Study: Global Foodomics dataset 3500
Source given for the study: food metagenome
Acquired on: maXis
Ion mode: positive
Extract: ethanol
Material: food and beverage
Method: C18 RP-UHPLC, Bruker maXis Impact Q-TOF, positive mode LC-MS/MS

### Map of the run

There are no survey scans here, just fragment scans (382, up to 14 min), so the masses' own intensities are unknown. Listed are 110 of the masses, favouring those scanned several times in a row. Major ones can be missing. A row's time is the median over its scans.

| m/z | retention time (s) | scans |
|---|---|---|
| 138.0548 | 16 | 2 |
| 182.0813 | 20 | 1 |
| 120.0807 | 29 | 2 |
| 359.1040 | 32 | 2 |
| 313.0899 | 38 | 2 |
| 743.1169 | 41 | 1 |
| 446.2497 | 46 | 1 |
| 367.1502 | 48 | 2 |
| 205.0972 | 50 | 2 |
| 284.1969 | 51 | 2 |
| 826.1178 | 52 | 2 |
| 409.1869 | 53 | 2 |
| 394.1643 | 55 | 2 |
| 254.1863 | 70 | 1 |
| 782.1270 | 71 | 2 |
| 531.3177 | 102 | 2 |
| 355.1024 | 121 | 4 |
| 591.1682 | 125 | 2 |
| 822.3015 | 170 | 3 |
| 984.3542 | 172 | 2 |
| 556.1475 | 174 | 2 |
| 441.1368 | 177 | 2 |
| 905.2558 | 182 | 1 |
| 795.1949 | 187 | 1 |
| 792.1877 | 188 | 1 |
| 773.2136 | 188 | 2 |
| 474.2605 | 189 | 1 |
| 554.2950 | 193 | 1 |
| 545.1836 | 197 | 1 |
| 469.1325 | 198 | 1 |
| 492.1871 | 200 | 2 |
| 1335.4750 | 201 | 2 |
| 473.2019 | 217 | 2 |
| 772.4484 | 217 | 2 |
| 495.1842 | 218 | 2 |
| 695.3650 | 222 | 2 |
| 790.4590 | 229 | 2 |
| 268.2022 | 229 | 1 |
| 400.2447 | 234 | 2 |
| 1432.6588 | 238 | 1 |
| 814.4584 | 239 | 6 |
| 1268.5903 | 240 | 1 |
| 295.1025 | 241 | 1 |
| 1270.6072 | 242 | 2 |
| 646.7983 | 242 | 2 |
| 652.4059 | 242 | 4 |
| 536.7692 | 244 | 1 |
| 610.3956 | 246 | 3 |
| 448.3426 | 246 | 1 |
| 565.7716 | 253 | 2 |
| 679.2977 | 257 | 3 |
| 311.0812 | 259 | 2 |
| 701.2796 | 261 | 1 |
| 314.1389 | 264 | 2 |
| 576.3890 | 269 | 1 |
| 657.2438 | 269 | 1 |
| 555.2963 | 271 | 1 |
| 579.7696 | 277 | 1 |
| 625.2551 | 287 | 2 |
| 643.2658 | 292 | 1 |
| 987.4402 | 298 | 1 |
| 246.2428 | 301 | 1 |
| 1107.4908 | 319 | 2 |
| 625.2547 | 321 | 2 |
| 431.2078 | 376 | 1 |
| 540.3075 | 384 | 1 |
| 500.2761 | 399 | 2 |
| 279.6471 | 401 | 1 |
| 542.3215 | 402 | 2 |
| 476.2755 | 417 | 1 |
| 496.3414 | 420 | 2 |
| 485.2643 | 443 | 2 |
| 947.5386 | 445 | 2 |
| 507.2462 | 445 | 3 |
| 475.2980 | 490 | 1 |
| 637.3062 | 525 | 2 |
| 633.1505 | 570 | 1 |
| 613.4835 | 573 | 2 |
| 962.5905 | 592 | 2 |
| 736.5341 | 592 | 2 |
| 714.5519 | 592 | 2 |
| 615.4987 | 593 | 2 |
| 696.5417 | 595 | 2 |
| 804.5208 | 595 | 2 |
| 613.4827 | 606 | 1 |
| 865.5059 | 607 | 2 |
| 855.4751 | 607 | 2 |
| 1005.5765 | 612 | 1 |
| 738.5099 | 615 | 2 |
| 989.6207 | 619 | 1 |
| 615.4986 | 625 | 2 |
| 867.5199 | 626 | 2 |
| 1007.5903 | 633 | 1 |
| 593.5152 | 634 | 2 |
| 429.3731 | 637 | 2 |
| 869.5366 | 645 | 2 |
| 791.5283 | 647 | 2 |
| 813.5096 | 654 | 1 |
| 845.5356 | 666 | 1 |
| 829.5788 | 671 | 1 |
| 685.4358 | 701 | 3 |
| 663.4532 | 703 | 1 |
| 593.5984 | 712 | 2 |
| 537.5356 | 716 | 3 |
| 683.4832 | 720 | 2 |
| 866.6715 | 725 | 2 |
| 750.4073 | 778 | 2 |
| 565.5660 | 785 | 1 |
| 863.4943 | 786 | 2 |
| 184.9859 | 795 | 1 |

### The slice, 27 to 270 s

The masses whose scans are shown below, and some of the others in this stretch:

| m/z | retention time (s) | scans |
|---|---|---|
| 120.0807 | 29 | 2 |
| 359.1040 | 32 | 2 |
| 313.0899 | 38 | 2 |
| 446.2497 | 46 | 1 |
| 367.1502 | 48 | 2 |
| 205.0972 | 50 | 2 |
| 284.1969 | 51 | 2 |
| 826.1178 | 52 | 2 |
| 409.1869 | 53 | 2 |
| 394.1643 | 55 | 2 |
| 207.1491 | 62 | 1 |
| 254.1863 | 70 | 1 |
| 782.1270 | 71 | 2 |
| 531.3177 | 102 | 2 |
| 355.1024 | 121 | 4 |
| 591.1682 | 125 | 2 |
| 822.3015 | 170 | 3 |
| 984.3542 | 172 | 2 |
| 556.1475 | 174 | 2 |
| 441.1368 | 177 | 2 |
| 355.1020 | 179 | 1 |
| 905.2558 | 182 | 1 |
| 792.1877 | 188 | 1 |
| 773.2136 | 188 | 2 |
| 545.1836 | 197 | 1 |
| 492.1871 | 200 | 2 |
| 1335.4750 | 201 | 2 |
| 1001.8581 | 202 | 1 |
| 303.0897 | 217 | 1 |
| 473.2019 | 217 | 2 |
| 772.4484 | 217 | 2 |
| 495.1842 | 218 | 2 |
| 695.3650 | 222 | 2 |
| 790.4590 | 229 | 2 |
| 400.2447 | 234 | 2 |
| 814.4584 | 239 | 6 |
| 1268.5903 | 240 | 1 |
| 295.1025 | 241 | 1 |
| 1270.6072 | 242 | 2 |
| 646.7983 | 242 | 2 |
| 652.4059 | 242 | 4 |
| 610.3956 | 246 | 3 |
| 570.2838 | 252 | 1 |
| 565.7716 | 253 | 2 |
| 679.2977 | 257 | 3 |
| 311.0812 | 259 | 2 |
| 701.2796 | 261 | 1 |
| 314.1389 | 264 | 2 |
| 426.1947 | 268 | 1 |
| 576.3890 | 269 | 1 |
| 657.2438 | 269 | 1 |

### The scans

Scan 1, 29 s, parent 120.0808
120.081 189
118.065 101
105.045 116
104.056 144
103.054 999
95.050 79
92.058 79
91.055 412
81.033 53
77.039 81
Ion formula C8H10N+; adduct and structure open.
Peaks: 120.081 C8H10N+ (precursor); 103.054 C8H7+; 91.055 C7H7+; 77.039 C6H5+

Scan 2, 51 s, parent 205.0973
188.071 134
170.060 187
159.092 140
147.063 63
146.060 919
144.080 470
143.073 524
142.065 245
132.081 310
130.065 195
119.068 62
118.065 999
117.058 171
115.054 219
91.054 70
Level 2: Tryptophan | C11H12N2O2 | [M+H]+ | NC(Cc1c[nH]c2ccccc12)C(=O)O. (Indoles and derivatives).
Peaks: 188.071 C11H10NO2+; 170.060 C11H8NO+; 159.092 C10H11N2+ tryptophan immonium; 146.060 C9H8NO+; 144.080 C10H10N+; 143.073 C10H9N+•; 142.065 C10H8N+; 132.081 C9H10N+; 130.065 C9H8N+ indolylmethyl (quinolinium); 118.065 C8H8N+; 117.058 C8H7N+•; 115.054 C9H7+; 91.054 C7H7+

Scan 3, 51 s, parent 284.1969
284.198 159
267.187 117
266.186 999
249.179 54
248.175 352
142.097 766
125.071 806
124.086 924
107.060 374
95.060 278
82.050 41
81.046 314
C14H26N3O3+; most likely C14H25N3O3 as [M+H]+. No structure assigned.
Peaks: 284.198 C14H26N3O3+ (precursor); 266.186 C14H24N3O2+; 248.175 C14H22N3O+; 142.097 C6H12N3O+; 125.071 C6H9N2O+; 124.086 C6H10N3+; 107.060 C6H7N2+; 95.060 C5H7N2+; 81.046 C4H5N2+
Possible structures for C14H25N3O3 [M+H]+ (probability): CCCCCC(O)CC(=O)NC(CO)Cc1cnc[nH]1 (in silico) 0.07; CCC(O)CCCCC(=O)NC(CO)Cc1cnc[nH]1 (in silico) 0.03; O=C(CCCCCCCO)NC(CO)Cc1cnc[nH]1 (in silico) 0.03; not listed 0.87

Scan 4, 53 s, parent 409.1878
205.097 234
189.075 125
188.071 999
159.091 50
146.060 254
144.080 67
Comes out with scan 2, and the two masses fit one molecule, C11H12N2O2, as [M+H]+ there and [2M+H]+ here. The ion is then C22H25N4O4+.
Peaks: 205.097 C11H13N2O2+; 188.071 C11H10NO2+; 159.091 C10H11N2+; 146.060 C9H8NO+; 144.080 C10H10N+

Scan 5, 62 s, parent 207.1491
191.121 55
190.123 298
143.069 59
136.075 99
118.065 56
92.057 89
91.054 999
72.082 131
C12H19N2O+; most likely C12H18N2O as [M+H]+. No structure assigned. Class: Benzene and substituted derivatives.
Peaks: 190.123 C12H16NO+; 136.075 C8H10NO+; 118.065 C8H8N+; 91.054 C7H7+
Possible structures for C12H18N2O [M+H]+ (probability): N-(4-aminobutyl)-2-phenylacetamide, NCCCCNC(=O)Cc1ccccc1 (in silico) 0.21; not listed 0.79

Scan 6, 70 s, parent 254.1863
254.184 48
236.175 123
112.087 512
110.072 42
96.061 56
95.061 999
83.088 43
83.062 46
C13H24N3O2+; most likely C13H23N3O2 as [M+H]+. No structure assigned. Class: Fatty Acyls.
Peaks: 254.184 C13H24N3O2+ (precursor); 236.175 C13H22N3O+; 112.087 C5H10N3+; 110.072 C5H8N3+; 95.061 C5H7N2+
Possible structures for C13H23N3O2 [M+H]+ (probability): CCCCCC(O)CC(=O)NCCc1cnc[nH]1 (in silico) 0.13; not listed 0.87

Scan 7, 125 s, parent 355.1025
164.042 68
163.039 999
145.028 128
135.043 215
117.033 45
Chlorogenic Acid, C16H18O9, [M+H]+, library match (level 2). SMILES O=C(C=Cc1ccc(O)c(O)c1)OC1CC(O)(C(=O)O)CC(O)C1O Could also be Cryptochlorogenic acid (O=C(C=Cc1ccc(O)c(O)c1)OC1C(O)CC(O)(C(=O)O)CC1O).
Peaks: 163.039 C9H7O3+; 145.028 C9H5O2+; 135.043 C8H7O2+; 117.033 C8H5O+

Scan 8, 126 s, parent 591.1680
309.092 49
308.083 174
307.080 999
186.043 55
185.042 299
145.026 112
Ion formula C26H32NaO14+; adduct and structure open.
Peaks: 309.092 C22H13O2+; 185.042 C6H10NaO5+; 145.026 C7H6NaO2+

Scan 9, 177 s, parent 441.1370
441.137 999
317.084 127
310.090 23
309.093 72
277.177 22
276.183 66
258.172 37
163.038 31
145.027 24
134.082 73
C18H26NaO11+; most likely C18H26O11 as [M+Na]+. No structure assigned.
Peaks: 441.137 C18H26NaO11+ (precursor); 317.084 C11H18NaO9+; 309.093 C13H18NaO7+; 145.027 C9H5O2+

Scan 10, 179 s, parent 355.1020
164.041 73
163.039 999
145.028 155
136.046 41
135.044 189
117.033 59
C16H18O9, seen as [M+H]+. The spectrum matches Chlorogenic Acid, O=C(C=Cc1ccc(O)c(O)c1)OC1CC(O)(C(=O)O)CC(O)C1O (MSI level 2). Could also be Cryptochlorogenic acid (O=C(C=Cc1ccc(O)c(O)c1)OC1C(O)CC(O)(C(=O)O)CC1O).
Peaks: 163.039 C9H7O3+; 145.028 C9H5O2+; 135.044 C8H7O2+; 117.033 C8H5O+

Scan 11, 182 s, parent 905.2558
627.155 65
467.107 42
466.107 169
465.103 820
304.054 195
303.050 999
C38H49O25+; most likely C38H48O25 as [M+H]+. No structure assigned. Class: Flavonoids.
Peaks: 627.155 C27H31O17+; 465.103 C21H21O12+; 303.050 C15H11O7+

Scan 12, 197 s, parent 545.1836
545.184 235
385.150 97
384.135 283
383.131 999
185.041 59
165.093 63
C22H34NaO14+; most likely C22H34O14 as [M+Na]+. No structure assigned.
Peaks: 545.184 C22H34NaO14+ (precursor); 385.150 C18H25O9+; 383.131 C16H24NaO9+; 185.041 C6H10NaO5+

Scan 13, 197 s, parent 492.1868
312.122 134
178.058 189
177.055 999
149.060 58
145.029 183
C24H30NO10+; most likely C24H29NO10 as [M+H]+. No structure assigned.
Peaks: 312.122 C18H18NO4+; 177.055 C10H9O3+; 149.060 C9H9O2+; 145.029 C9H5O2+

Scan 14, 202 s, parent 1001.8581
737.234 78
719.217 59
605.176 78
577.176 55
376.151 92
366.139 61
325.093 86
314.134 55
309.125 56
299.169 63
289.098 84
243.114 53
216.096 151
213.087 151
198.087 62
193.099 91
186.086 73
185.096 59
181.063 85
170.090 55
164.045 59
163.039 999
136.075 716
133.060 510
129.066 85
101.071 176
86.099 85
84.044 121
Small ions: 129.066 C5H9N2O2+, 101.071 C4H9N2O+, 84.044 C4H6NO+.

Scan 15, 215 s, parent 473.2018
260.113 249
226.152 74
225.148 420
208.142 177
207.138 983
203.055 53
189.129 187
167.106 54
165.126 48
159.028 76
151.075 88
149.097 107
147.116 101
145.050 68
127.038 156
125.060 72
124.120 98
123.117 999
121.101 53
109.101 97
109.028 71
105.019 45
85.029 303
C22H33O11+; most likely C22H32O11 as [M+H]+. No structure assigned.
Peaks: 225.148 C13H21O3+; 207.138 C13H19O2+; 203.055 C8H11O6+; 167.106 C10H15O2+; 159.028 C6H7O5+; 151.075 C9H11O2+; 147.116 C11H15+; 145.050 C6H9O4+; 127.038 C6H7O3+; 125.060 C7H9O2+; 123.117 C9H15+; 121.101 C9H13+; 109.101 C8H13+; 109.028 C6H5O2+; 105.019 C3H5O4+; 85.029 C4H5O2+

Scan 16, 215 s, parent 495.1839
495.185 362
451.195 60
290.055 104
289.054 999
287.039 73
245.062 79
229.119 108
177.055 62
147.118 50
Elutes with scan 15, and the two masses fit one molecule, C22H32O11, as [M+H]+ there and [M+Na]+ here. So this ion is probably C22H32NaO11+.
Peaks: 495.185 C22H32NaO11+ (precursor); 451.195 C21H32NaO9+; 289.054 C9H14NaO9+; 245.062 C8H14NaO7+; 229.119 C13H18NaO2+; 177.055 C10H9O3+; 147.118 C11H15+

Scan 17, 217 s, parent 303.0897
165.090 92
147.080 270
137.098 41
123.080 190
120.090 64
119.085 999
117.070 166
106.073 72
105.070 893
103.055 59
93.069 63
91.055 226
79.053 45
Small ions: 119.085 C9H11+, 117.070 C9H9+, 105.070 C8H9+, 103.055 C8H7+.

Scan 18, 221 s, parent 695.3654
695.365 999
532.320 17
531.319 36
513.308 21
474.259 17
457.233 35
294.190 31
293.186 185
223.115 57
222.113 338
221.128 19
C37H51N4O9+; most likely C37H50N4O9 as [M+H]+. No structure assigned. Class: Phenols.
Peaks: 695.365 C37H51N4O9+ (precursor); 531.319 C28H43N4O6+; 474.259 C25H36N3O6+; 457.233 C25H33N2O6+; 293.186 C16H25N2O3+; 222.113 C12H16NO3+; 221.128 C12H17N2O2+
Possible structures for C37H50N4O9 [M+H]+ (probability): NCCCN(CCCCN(CCCNC(=O)CCc1ccc(O)c(O)c1)C(=O)CCc1ccc(O)c(O)c1)C(=O)CCc1ccc(O)c(O)c1 0.19; O=C(CCc1ccc(O)c(O)c1)NCCCNCCCCN(CCCNC(=O)CCc1ccc(O)c(O)c1)C(=O)CCc1ccc(O)c(O)c1 (in silico) 0.19; not listed 0.62

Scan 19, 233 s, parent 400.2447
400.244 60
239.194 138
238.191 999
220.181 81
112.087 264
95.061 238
C19H34N3O6+; most likely C19H33N3O6 as [M+H]+. No structure assigned.
Peaks: 400.244 C19H34N3O6+ (precursor); 238.191 C13H24N3O+; 220.181 C13H22N3+; 112.087 C5H10N3+; 95.061 C5H7N2+
Possible structures for C19H33N3O6 [M+H]+ (probability): CCCCCCCC(=O)NCCc1cncn1C1OC(CO)C(O)C(O)C1O (in silico) 0.18; not listed 0.82

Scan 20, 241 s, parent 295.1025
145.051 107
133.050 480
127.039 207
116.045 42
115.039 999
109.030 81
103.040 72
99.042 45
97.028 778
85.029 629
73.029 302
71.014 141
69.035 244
Ion formula C11H19O9+; adduct and structure open.
Peaks: 133.050 C5H9O4+; 127.039 C6H7O3+; 115.039 C5H7O3+; 103.040 C4H7O3+; 97.028 C5H5O2+; 85.029 C4H5O2+; 73.029 C3H5O2+

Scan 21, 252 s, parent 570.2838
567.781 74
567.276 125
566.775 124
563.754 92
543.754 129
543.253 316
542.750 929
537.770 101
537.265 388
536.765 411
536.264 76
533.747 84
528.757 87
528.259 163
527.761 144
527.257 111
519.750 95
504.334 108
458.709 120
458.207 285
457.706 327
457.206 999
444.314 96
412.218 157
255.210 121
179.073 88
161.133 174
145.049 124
Small ions: 161.133 C12H17+.

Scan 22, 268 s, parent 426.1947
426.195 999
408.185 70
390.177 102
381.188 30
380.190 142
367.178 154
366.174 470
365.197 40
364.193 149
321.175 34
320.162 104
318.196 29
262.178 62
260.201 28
Mass differences fit H2O to 408.185, CH2O2 to 380.190, C2H4O2 to 366.174.

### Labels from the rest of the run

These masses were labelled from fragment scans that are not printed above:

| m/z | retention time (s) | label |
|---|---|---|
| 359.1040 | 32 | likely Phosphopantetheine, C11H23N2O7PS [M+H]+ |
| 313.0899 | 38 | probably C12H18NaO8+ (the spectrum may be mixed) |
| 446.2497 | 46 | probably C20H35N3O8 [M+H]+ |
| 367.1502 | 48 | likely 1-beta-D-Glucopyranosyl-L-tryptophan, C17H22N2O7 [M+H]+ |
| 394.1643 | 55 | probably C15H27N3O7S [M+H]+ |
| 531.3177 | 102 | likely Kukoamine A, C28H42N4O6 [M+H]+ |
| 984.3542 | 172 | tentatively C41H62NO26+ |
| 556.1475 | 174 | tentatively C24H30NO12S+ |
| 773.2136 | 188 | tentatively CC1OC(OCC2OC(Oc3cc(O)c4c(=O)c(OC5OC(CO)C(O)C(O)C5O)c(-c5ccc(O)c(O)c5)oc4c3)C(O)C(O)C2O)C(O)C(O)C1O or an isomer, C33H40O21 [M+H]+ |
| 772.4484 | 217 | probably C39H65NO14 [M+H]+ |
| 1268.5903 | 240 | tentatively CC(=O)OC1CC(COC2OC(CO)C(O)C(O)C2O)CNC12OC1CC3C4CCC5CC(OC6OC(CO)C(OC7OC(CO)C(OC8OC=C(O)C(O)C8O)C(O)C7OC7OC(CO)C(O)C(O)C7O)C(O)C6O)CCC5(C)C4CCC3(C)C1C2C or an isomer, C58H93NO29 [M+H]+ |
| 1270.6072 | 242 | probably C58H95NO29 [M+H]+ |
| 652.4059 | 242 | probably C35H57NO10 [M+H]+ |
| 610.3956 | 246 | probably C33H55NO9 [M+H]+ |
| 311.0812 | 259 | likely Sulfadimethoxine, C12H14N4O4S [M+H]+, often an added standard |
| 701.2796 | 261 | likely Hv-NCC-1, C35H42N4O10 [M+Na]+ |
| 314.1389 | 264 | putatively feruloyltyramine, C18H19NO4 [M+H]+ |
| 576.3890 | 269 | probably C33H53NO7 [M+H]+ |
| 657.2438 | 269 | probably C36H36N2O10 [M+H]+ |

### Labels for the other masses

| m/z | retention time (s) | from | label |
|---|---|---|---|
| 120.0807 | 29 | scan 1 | C8H10N+ |
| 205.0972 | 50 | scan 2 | putatively Tryptophan, C11H12N2O2 [M+H]+ |
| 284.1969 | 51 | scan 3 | probably C14H25N3O3 [M+H]+ |
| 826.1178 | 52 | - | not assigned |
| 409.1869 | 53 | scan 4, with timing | probably [2M+H]+ of the molecule that gives 205.0972 (putatively Tryptophan) |
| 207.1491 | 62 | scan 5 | probably C12H18N2O [M+H]+ |
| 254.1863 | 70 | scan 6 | probably C13H23N3O2 [M+H]+ |
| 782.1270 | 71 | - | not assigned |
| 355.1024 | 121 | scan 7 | putatively Chlorogenic Acid or an isomer, C16H18O9 [M+H]+ |
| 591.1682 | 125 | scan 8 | C26H32NaO14+ |
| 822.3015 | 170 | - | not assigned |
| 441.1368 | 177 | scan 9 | probably C18H26O11 [M+Na]+ |
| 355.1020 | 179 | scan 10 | putatively Chlorogenic Acid or an isomer, C16H18O9 [M+H]+ |
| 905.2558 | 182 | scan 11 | probably C38H48O25 [M+H]+ |
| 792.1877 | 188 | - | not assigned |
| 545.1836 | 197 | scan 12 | probably C22H34O14 [M+Na]+ |
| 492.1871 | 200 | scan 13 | probably C24H29NO10 [M+H]+ |
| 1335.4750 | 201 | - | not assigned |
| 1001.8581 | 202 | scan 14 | not assigned |
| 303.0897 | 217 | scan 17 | not assigned |
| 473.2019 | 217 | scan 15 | probably C22H32O11 [M+H]+ |
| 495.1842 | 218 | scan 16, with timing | probably [M+Na]+ of the molecule that gives 473.2019 (C22H32O11) |
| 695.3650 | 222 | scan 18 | probably C37H50N4O9 [M+H]+ |
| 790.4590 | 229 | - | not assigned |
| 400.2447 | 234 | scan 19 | probably C19H33N3O6 [M+H]+ |
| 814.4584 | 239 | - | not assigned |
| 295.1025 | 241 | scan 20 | C11H19O9+ |
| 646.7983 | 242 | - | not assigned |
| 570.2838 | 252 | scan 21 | not assigned |
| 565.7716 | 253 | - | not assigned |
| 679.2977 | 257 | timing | probably [M+H]+ of the molecule that gives 701.2796 (likely Hv-NCC-1) |
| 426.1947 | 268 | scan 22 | not assigned |

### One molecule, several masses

- At 50 s, 2 masses probably come from one molecule, putatively Tryptophan (C11H12N2O2): 205.0972 [M+H]+ and 409.1869 [2M+H]+.
- At 217 s, 2 masses probably come from one molecule, C22H32O11: 473.2019 [M+H]+ and 495.1842 [M+Na]+.
- At 261 s, 2 masses probably come from one molecule, likely Hv-NCC-1 (C35H42N4O10): 701.2796 [M+Na]+ and 679.2977 [M+H]+.